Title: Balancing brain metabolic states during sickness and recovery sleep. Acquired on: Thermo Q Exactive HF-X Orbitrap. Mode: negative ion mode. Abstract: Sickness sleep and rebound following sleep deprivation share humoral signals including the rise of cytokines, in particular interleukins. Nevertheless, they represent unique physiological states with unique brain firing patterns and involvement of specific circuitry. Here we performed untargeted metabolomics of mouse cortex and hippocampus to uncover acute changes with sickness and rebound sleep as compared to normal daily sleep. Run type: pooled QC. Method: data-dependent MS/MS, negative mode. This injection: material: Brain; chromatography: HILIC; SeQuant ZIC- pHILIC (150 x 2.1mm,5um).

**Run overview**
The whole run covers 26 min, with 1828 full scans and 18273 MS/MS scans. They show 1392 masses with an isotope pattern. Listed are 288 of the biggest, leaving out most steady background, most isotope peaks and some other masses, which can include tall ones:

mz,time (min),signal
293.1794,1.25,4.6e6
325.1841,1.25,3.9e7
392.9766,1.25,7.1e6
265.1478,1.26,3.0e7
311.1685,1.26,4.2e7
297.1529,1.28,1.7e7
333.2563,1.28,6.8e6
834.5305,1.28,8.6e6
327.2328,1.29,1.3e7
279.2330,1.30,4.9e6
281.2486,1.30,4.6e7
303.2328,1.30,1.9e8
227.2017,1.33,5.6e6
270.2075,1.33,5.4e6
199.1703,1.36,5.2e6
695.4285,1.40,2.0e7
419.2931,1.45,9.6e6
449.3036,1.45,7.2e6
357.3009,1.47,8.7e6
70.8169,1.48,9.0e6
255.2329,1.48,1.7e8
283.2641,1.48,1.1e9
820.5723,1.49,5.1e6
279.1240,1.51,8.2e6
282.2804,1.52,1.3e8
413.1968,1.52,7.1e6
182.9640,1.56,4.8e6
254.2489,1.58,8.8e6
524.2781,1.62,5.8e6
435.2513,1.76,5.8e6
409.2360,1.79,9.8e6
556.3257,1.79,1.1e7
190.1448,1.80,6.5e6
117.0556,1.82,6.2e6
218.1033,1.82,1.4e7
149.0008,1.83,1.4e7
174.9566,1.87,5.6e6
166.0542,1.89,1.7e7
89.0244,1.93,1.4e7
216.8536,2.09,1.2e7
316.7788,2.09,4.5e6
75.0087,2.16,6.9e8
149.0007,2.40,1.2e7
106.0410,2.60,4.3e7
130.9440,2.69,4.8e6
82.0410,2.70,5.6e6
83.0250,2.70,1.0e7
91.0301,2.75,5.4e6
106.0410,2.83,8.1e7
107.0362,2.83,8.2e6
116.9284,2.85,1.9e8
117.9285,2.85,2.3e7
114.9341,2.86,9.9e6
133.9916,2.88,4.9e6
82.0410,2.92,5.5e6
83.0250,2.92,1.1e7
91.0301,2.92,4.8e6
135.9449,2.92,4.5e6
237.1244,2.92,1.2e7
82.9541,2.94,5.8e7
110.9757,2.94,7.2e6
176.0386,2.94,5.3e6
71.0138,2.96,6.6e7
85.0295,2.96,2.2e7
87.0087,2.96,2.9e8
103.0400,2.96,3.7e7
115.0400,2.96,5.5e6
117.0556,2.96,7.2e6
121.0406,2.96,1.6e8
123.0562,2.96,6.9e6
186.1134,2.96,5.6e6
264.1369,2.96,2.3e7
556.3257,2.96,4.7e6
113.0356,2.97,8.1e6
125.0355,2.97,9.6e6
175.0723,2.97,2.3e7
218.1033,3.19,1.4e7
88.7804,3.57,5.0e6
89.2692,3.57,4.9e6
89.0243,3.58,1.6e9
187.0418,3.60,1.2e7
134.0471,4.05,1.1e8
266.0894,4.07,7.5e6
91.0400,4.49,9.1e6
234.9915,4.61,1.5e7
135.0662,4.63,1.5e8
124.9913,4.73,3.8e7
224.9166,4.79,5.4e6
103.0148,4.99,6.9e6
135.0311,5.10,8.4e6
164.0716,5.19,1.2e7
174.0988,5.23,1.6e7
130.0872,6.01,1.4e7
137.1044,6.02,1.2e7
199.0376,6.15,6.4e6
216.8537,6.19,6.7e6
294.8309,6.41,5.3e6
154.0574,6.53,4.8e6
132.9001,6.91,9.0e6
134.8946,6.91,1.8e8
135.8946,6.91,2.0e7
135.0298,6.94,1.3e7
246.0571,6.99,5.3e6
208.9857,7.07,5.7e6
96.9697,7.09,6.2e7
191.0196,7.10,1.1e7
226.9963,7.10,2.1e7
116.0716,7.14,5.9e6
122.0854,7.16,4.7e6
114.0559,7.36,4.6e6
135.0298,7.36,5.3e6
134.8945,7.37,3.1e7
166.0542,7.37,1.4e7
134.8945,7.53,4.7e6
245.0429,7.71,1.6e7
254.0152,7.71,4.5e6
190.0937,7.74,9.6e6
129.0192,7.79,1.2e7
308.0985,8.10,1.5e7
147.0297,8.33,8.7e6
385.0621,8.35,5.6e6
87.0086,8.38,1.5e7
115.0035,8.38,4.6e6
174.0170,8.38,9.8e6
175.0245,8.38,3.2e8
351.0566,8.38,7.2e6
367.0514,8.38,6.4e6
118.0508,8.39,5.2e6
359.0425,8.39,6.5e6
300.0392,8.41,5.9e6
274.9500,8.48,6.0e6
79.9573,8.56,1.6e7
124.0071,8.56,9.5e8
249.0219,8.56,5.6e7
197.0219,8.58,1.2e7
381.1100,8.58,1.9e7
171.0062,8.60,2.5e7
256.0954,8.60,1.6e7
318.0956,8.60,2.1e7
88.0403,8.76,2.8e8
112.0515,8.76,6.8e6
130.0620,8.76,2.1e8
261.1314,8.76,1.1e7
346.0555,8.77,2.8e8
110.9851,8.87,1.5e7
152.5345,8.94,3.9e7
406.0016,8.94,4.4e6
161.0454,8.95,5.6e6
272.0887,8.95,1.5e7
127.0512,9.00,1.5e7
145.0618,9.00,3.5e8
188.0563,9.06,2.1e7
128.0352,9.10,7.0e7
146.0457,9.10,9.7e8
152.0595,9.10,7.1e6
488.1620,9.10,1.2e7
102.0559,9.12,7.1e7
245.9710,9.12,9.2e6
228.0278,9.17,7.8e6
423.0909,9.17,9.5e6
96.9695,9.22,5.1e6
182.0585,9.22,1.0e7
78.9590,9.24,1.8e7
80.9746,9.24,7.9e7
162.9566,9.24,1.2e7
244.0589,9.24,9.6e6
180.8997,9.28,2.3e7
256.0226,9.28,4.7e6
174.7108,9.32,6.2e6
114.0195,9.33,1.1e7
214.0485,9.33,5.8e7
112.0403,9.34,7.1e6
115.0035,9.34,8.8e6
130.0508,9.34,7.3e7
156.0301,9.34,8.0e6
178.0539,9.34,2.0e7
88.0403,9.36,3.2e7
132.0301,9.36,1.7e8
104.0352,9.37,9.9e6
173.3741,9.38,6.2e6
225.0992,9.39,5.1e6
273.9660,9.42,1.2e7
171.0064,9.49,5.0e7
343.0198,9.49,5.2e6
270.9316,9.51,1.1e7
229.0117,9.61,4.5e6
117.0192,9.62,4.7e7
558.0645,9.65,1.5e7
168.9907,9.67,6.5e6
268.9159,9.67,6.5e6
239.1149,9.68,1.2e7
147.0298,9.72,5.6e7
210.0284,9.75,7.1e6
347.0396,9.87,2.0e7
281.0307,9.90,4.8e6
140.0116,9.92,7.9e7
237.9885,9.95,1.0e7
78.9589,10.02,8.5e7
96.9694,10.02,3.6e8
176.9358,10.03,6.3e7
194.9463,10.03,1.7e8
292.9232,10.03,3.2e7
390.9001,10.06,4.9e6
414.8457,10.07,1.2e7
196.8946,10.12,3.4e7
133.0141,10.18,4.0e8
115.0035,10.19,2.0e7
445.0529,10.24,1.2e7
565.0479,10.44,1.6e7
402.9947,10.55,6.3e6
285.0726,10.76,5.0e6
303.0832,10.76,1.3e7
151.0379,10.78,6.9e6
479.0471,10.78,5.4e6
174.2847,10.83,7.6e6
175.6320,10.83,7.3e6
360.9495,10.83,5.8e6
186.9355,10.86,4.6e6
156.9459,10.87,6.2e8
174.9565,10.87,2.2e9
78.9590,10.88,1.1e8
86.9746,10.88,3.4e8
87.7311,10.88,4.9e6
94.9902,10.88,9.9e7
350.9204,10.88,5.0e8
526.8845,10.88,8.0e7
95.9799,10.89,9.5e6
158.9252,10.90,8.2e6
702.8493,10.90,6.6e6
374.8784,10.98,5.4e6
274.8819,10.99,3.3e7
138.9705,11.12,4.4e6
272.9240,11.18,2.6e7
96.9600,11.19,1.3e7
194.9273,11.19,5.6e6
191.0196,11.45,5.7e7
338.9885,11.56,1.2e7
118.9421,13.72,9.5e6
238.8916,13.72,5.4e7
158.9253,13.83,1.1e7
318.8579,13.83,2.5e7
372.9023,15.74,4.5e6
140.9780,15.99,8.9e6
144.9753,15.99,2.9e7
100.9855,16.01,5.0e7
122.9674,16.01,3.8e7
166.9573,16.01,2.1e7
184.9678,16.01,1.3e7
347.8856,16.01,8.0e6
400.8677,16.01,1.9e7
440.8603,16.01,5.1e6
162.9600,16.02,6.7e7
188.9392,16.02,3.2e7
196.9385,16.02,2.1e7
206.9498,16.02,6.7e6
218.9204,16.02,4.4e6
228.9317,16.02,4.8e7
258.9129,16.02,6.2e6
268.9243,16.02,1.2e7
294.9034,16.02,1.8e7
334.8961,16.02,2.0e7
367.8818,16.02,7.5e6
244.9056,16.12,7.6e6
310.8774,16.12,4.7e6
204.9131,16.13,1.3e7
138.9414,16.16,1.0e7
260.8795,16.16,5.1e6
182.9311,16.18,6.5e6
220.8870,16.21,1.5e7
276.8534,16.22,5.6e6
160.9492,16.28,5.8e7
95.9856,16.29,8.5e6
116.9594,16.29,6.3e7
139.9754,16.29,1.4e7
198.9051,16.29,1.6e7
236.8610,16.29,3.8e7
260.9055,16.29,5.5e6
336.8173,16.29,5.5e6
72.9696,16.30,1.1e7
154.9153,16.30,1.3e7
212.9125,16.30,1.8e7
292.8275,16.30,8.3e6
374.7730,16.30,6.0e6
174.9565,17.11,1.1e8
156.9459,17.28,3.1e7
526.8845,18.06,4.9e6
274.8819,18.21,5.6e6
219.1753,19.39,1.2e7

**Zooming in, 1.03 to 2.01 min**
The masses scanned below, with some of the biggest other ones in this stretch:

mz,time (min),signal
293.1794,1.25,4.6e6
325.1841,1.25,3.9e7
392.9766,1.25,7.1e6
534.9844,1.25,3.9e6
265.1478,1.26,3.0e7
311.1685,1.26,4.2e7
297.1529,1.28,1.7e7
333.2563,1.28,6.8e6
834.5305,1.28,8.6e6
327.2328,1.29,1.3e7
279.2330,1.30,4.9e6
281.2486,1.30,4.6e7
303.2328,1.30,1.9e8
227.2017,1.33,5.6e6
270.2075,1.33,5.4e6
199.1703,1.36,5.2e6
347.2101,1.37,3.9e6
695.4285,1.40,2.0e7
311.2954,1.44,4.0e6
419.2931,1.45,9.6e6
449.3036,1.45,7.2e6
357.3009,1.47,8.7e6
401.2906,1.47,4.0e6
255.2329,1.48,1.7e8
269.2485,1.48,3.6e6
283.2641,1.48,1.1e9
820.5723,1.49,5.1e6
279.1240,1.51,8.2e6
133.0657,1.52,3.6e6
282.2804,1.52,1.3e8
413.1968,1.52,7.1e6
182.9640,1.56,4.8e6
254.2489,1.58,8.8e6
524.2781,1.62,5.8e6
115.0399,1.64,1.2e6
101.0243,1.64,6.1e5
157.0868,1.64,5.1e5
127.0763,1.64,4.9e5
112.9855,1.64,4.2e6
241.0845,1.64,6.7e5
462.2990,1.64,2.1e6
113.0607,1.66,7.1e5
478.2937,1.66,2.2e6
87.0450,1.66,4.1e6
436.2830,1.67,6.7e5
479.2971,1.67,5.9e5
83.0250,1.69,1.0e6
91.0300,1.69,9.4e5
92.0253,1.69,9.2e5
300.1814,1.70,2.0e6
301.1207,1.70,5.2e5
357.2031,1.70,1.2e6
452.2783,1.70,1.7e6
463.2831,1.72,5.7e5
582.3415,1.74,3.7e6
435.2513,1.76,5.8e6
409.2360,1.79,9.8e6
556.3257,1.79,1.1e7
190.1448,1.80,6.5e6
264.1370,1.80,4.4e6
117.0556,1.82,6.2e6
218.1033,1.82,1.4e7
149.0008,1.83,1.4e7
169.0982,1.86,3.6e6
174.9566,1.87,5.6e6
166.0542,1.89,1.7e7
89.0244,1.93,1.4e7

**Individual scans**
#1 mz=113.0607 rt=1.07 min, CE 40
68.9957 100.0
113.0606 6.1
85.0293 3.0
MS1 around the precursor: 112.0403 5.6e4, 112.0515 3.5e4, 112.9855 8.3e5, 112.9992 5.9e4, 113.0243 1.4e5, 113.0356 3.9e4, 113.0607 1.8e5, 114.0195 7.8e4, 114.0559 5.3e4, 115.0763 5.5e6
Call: Ion C6H9O2-, likely [M-H]- of C6H10O2; structure open. Some main peaks are unassigned, so the spectrum may be mixed. The spectrum may be mixed.

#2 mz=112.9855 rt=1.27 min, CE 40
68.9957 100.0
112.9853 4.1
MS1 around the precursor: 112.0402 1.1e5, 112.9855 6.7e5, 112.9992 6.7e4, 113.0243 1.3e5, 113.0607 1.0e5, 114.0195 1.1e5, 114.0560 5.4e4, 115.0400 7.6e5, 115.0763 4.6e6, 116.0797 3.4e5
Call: [M-H]- of C2HF3O2, probably Trifluoroacetic acid, O=C(O)C(F)(F)F. Estimated probability 0.82. Likely class: Carboxylic acids and derivatives.
Candidates for C2HF3O2 [M-H]-, with the chance of each: 0.82 Trifluoroacetic acid, O=C(O)C(F)(F)F; 0.18 something else
Peak formulas, by exact mass: 112.9853 C2F3O2- precursor; 68.9957 CF3-

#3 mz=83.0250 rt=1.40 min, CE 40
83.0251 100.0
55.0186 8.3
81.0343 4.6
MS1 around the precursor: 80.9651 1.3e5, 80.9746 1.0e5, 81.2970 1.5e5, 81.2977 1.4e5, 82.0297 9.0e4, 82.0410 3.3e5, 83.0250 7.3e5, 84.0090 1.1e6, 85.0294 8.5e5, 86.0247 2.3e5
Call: Ion C3H3N2O-, likely [M-H]- of C3H4N2O; structure open.

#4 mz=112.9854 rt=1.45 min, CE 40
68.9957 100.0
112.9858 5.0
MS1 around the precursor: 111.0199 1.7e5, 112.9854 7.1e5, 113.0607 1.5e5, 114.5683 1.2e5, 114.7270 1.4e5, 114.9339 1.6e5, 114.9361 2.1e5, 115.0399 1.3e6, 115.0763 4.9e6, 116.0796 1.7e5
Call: Tentatively Trifluoroacetic acid, O=C(O)C(F)(F)F or a related isomer (C2HF3O2, [M-H]-). Estimated probability 0.52. Likely class: Carboxylic acids and derivatives.
Candidates for C2HF3O2 [M-H]-, with the chance of each: 0.49 Trifluoroacetic acid, O=C(O)C(F)(F)F; 0.51 something else
Peak formulas, by exact mass: 112.9858 C2F3O2- precursor; 68.9957 CF3-

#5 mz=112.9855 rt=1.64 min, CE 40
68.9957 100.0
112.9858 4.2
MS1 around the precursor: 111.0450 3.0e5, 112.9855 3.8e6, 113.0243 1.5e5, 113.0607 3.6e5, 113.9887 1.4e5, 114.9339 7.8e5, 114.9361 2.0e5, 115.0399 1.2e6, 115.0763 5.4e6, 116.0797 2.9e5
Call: [M-H]- of C2HF3O2, probably Trifluoroacetic acid, O=C(O)C(F)(F)F. Estimated probability 0.77. Likely class: Carboxylic acids and derivatives. This scan alone may not settle the call.
Candidates for C2HF3O2 [M-H]-, with the chance of each: 0.77 Trifluoroacetic acid, O=C(O)C(F)(F)F; 0.23 something else
Peak formulas, by exact mass: 112.9858 C2F3O2- precursor; 68.9957 CF3-

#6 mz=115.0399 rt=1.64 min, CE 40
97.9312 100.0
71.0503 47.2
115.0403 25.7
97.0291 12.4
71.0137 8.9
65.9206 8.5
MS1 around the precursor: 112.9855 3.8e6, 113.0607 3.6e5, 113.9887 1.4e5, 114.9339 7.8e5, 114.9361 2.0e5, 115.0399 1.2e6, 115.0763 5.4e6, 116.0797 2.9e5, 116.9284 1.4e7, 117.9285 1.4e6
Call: Ion C5H7O3-, likely [M-H]- of C5H8O3; structure open. The spectrum may be mixed.

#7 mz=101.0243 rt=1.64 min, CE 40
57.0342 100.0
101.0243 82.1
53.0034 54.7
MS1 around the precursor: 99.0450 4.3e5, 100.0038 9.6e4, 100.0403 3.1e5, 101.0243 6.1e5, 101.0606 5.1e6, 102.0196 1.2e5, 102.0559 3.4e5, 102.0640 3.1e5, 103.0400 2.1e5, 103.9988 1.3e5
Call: Composition C4H5O3-; not identified further. This scan alone may not settle the call. Estimated probability 0.98. The spectrum may be mixed.
Peak formulas, by exact mass: 101.0243 C4H5O3- precursor; 57.0342 C3H5O-; 53.0034 C3HO-

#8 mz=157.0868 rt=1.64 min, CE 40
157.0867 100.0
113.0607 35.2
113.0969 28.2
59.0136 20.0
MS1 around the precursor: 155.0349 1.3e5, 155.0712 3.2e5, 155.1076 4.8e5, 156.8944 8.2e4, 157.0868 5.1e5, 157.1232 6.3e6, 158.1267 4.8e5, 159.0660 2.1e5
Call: Ion C8H13O3-, likely [M-H]- of C8H14O3; structure open. Estimated probability 0.93.
Candidates for C8H14O3 [M-H]-, with the chance of each: 0.16 4-tert-butyl-5-hydroxyoxolan-2-one, CC(C)(C)C1CC(=O)OC1O; 0.09 2-Oxooctanoic acid, CCCCCCC(=O)C(=O)O; 0.75 something else
Peak formulas, by exact mass: 157.0867 C8H13O3- precursor; 113.0969 C7H13O-; 113.0607 C6H9O2-; 59.0136 C2H3O2-

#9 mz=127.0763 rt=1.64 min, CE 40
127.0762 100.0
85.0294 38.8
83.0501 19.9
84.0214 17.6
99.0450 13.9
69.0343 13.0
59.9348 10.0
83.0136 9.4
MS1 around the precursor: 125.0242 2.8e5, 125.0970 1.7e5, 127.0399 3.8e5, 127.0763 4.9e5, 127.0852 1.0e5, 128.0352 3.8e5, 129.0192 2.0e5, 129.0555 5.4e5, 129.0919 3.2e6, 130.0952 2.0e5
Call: Ion C7H11O2-, likely [M-H]- of C7H12O2; structure open. Estimated probability 0.75.
Peak formulas, by exact mass: 127.0762 C7H11O2- precursor; 99.0450 C5H7O2-; 85.0294 C4H5O2-; 83.0501 C5H7O-; 83.0136 C4H3O2-; 69.0343 C4H5O-

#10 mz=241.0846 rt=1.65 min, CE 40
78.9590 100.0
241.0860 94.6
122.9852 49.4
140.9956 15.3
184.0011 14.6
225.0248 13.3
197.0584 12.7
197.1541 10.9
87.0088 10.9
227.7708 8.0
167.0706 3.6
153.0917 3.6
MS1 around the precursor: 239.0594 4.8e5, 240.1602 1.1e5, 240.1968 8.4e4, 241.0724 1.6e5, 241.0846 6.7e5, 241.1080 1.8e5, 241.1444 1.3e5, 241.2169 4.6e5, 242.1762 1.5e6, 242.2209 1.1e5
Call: Candidate ion formulas, none certain: C8H18O6P- 0.91. If right, neutral C8H19O6P, [M-H]-. If C8H18O6P-: peaks explained: 197.0584 C6H14O5P-, 140.9956 C2H6O5P-, 122.9852 C2H4O4P-, 87.0088 C3H3O3-, 78.9590 O3P-. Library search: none. The spectrum may be mixed.

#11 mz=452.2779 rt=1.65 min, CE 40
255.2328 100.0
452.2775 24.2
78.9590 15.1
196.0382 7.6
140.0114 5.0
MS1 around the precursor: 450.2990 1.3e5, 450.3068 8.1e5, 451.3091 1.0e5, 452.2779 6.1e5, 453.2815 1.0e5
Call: [M-H]- of LPE 16:0, C21H44NO7P (rule-based lipid annotation).
Peak formulas, by exact mass: 452.2775 C21H43NO7P- precursor; 255.2328 C16H31O2-; 196.0382 C5H11NO5P-; 140.0114 C2H7NO4P-; 78.9590 O3P-

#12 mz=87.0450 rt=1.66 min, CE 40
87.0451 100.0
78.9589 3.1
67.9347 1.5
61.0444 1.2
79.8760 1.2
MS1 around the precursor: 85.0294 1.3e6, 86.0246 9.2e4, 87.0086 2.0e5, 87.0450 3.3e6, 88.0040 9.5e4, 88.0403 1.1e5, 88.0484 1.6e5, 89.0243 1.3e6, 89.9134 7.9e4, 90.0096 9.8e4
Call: Tentative composition C4H7O2-.

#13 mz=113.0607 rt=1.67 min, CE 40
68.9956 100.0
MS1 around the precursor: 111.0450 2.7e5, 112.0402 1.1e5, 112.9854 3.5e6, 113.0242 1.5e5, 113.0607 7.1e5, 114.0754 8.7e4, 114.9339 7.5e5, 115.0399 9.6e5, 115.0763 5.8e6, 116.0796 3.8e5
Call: Ion C6H9O2-, likely [M-H]- of C6H10O2; structure open. Some main peaks are unassigned, so the spectrum may be mixed. The spectrum may be mixed.

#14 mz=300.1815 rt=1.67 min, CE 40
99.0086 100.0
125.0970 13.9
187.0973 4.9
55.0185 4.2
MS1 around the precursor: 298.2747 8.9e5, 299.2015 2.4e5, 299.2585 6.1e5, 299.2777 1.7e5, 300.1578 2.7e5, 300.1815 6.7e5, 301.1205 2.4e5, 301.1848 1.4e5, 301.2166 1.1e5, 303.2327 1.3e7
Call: Ion C15H26NO5-, likely [M-H]- of C15H27NO5; structure open. Estimated probability 0.98. Likely class: Fatty Acyls.
Peak formulas, by exact mass: 187.0973 C9H15O4-; 125.0970 C8H13O-; 99.0086 C4H3O3-; 55.0185 C3H3O-

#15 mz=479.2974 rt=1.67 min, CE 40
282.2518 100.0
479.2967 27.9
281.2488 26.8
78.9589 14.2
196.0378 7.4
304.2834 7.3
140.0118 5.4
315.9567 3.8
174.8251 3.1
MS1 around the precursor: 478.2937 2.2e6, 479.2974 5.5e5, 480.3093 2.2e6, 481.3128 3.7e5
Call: Composition C23H45NO7P-; not identified further. What was isolated is the M+1 isotope of that ion.

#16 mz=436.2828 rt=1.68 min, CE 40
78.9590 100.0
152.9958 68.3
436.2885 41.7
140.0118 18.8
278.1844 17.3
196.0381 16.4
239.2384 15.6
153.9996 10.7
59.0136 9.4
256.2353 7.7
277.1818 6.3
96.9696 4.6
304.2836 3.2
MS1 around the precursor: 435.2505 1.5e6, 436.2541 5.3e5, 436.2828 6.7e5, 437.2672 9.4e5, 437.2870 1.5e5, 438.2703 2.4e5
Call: Ion C21H43NO6P-, likely [M-H]- of C21H44NO6P; structure open. Estimated probability 0.95. Likely class: Glycerophospholipids.
Peak formulas, by exact mass: 239.2384 C16H31O-; 196.0381 C5H11NO5P-; 152.9958 C3H6O5P-; 140.0118 C2H7NO4P-; 96.9696 H2O4P-; 78.9590 O3P-; 59.0136 C2H3O2-

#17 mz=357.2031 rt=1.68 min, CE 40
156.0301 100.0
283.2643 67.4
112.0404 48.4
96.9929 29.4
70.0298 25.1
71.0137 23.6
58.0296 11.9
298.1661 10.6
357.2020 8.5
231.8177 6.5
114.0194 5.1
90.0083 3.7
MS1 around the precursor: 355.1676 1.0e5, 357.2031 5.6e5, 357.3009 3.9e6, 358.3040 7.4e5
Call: Formula: undetermined. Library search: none. The spectrum may be mixed.

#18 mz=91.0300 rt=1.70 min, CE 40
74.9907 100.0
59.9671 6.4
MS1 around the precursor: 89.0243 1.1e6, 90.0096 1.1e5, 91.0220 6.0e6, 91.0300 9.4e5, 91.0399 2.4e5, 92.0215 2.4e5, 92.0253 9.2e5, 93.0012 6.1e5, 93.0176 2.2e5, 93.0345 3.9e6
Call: Composition C5H3N2-; not identified further. This ion alone may not settle the call. Some main peaks are unassigned, so the spectrum may be mixed. The spectrum may be mixed.

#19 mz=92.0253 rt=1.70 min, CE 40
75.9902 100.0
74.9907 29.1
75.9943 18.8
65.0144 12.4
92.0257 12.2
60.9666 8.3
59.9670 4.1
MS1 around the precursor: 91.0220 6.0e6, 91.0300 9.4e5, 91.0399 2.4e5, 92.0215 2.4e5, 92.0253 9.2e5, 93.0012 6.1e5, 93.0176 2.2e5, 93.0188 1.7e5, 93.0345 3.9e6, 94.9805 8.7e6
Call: Tentative composition C4H2N3-. The call may need more than this one scan. Some main peaks are unassigned, so the spectrum may be mixed.

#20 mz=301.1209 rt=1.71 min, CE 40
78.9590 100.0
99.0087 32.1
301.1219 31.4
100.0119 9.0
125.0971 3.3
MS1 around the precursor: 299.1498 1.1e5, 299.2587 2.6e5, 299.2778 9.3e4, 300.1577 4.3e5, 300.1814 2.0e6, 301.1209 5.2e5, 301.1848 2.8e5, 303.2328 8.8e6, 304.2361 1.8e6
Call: Candidate ion formulas, none certain: C14H22O5P- 0.81; C15H22ClO4- 0.09. If right, neutral C14H23O5P, [M-H]-. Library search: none.

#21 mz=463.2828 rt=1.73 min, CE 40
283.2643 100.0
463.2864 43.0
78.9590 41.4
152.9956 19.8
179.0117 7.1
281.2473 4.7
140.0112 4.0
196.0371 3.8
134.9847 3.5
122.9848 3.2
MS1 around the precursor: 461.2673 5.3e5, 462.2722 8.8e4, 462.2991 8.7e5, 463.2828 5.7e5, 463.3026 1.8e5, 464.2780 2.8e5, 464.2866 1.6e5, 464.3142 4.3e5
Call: Ion C23H44O7P-, likely [M-H]- of C23H45O7P; structure open. Estimated probability 0.95. Likely class: Glycerophospholipids.
Peak formulas, by exact mass: 463.2864 C23H44O7P- precursor; 283.2643 C18H35O2-; 179.0117 C5H8O5P-; 152.9956 C3H6O5P-; 78.9590 O3P-

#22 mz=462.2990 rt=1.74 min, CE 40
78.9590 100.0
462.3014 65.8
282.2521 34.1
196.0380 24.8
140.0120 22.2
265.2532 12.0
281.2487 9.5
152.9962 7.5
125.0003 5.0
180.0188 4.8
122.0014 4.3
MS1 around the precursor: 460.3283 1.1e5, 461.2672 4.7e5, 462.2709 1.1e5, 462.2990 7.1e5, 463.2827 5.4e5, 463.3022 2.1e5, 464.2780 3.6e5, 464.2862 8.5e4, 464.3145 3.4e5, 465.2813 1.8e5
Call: Ion C23H45NO6P-, likely [M-H]- of C23H46NO6P; structure open. Estimated probability 0.95. Likely class: Glycerophospholipids.
Peak formulas, by exact mass: 462.3014 C23H45NO6P- precursor; 281.2487 C18H33O2-; 265.2532 C18H33O-; 196.0380 C5H11NO5P-; 152.9962 C3H6O5P-; 140.0120 C2H7NO4P-; 125.0003 C2H6O4P-; 122.0014 C2H5NO3P-; 78.9590 O3P-

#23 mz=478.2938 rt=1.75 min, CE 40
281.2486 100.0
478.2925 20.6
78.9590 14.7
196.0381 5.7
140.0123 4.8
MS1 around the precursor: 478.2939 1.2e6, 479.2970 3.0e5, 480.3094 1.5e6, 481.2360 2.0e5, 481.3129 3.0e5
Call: LPE 18:1, C23H46NO7P, [M-H]-; lysophosphatidylethanolamine by its class-specific fragments. Double-bond position and branching are not determined.
Peak formulas, by exact mass: 478.2925 C23H45NO7P- precursor; 281.2486 C18H33O2-; 196.0381 C5H11NO5P-; 140.0123 C2H7NO4P-; 78.9590 O3P-

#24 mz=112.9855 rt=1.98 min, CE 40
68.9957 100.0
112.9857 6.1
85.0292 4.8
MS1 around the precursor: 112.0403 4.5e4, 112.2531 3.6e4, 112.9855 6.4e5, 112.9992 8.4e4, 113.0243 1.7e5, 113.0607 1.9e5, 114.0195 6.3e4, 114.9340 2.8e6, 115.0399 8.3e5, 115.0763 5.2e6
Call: [M-H]- of C2HF3O2, probably Trifluoroacetic acid, O=C(O)C(F)(F)F. Estimated probability 0.82. Likely class: Carboxylic acids and derivatives.
Candidates for C2HF3O2 [M-H]-, with the chance of each: 0.82 Trifluoroacetic acid, O=C(O)C(F)(F)F; 0.18 something else
Peak formulas, by exact mass: 112.9857 C2F3O2- precursor; 68.9957 CF3-

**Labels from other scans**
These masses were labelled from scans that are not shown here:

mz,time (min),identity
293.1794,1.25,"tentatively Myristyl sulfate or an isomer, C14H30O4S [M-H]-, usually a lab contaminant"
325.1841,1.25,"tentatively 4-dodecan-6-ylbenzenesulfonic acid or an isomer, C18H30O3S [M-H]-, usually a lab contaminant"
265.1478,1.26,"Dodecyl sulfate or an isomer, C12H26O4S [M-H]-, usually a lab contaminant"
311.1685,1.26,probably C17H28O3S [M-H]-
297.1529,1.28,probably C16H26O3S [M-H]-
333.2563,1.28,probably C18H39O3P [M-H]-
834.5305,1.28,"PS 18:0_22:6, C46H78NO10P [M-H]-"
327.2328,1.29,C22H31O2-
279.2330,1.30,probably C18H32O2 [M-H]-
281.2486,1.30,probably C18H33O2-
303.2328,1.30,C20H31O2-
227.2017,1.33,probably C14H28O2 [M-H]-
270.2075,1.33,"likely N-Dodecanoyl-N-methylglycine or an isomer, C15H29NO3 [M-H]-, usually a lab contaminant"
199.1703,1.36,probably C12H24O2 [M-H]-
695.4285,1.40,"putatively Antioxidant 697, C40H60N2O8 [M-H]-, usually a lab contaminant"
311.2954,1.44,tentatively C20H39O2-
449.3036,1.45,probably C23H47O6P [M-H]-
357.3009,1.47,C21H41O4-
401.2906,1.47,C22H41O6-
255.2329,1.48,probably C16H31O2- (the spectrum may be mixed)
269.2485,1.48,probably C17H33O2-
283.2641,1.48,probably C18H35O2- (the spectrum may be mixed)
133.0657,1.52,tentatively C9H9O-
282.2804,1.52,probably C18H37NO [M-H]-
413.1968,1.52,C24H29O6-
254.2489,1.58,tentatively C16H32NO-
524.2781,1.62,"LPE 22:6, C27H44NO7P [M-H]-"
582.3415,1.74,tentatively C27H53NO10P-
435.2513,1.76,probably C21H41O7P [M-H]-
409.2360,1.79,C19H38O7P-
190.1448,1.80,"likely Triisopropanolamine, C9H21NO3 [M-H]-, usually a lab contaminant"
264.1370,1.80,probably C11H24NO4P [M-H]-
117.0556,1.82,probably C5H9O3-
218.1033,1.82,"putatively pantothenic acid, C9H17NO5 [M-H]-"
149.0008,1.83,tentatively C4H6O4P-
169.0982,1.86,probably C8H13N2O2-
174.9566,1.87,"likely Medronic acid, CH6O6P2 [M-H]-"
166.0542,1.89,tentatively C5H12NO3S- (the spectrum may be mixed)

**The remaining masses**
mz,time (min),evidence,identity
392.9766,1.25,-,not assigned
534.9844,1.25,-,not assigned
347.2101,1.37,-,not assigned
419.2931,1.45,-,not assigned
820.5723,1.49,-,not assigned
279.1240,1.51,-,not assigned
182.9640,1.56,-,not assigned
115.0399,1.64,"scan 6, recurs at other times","probably C5H8O3 [M-H]- (the spectrum may be mixed) (perhaps background, or a peak's tail)"
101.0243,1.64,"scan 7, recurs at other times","probably C4H5O3- (the spectrum may be mixed) (perhaps background, or a peak's tail)"
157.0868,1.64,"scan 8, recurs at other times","probably C8H14O3 [M-H]- (perhaps background, or a peak's tail)"
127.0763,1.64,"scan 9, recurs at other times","probably C7H12O2 [M-H]- (perhaps background, or a peak's tail)"
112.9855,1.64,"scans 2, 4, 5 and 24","likely Trifluoroacetic acid, C2HF3O2 [M-H]-, usually a lab contaminant"
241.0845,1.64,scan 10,not assigned
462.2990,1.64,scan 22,probably C23H46NO6P [M-H]-
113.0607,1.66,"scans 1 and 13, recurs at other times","probably C6H10O2 [M-H]- (the spectrum may be mixed) (perhaps background, or a peak's tail)"
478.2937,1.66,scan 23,"LPE 18:1, C23H46NO7P [M-H]-"
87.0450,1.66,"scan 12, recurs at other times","tentatively C4H7O2- (perhaps background, or a peak's tail)"
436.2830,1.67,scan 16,probably C21H44NO6P [M-H]-
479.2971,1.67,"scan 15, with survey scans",probably an isotope peak of 478.2937
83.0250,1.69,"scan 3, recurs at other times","probably C3H4N2O [M-H]- (perhaps background, or a peak's tail)"
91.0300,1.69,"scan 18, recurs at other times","probably C5H3N2- (the spectrum may be mixed) (perhaps background, or a peak's tail)"
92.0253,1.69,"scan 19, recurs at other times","tentatively C4H2N3- (the spectrum may be mixed) (perhaps background, or a peak's tail)"
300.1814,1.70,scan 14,probably C15H27NO5 [M-H]-
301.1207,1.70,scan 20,not assigned
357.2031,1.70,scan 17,not assigned
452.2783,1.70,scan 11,"LPE 16:0, C21H44NO7P [M-H]-"
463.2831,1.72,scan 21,probably C23H45O7P [M-H]-
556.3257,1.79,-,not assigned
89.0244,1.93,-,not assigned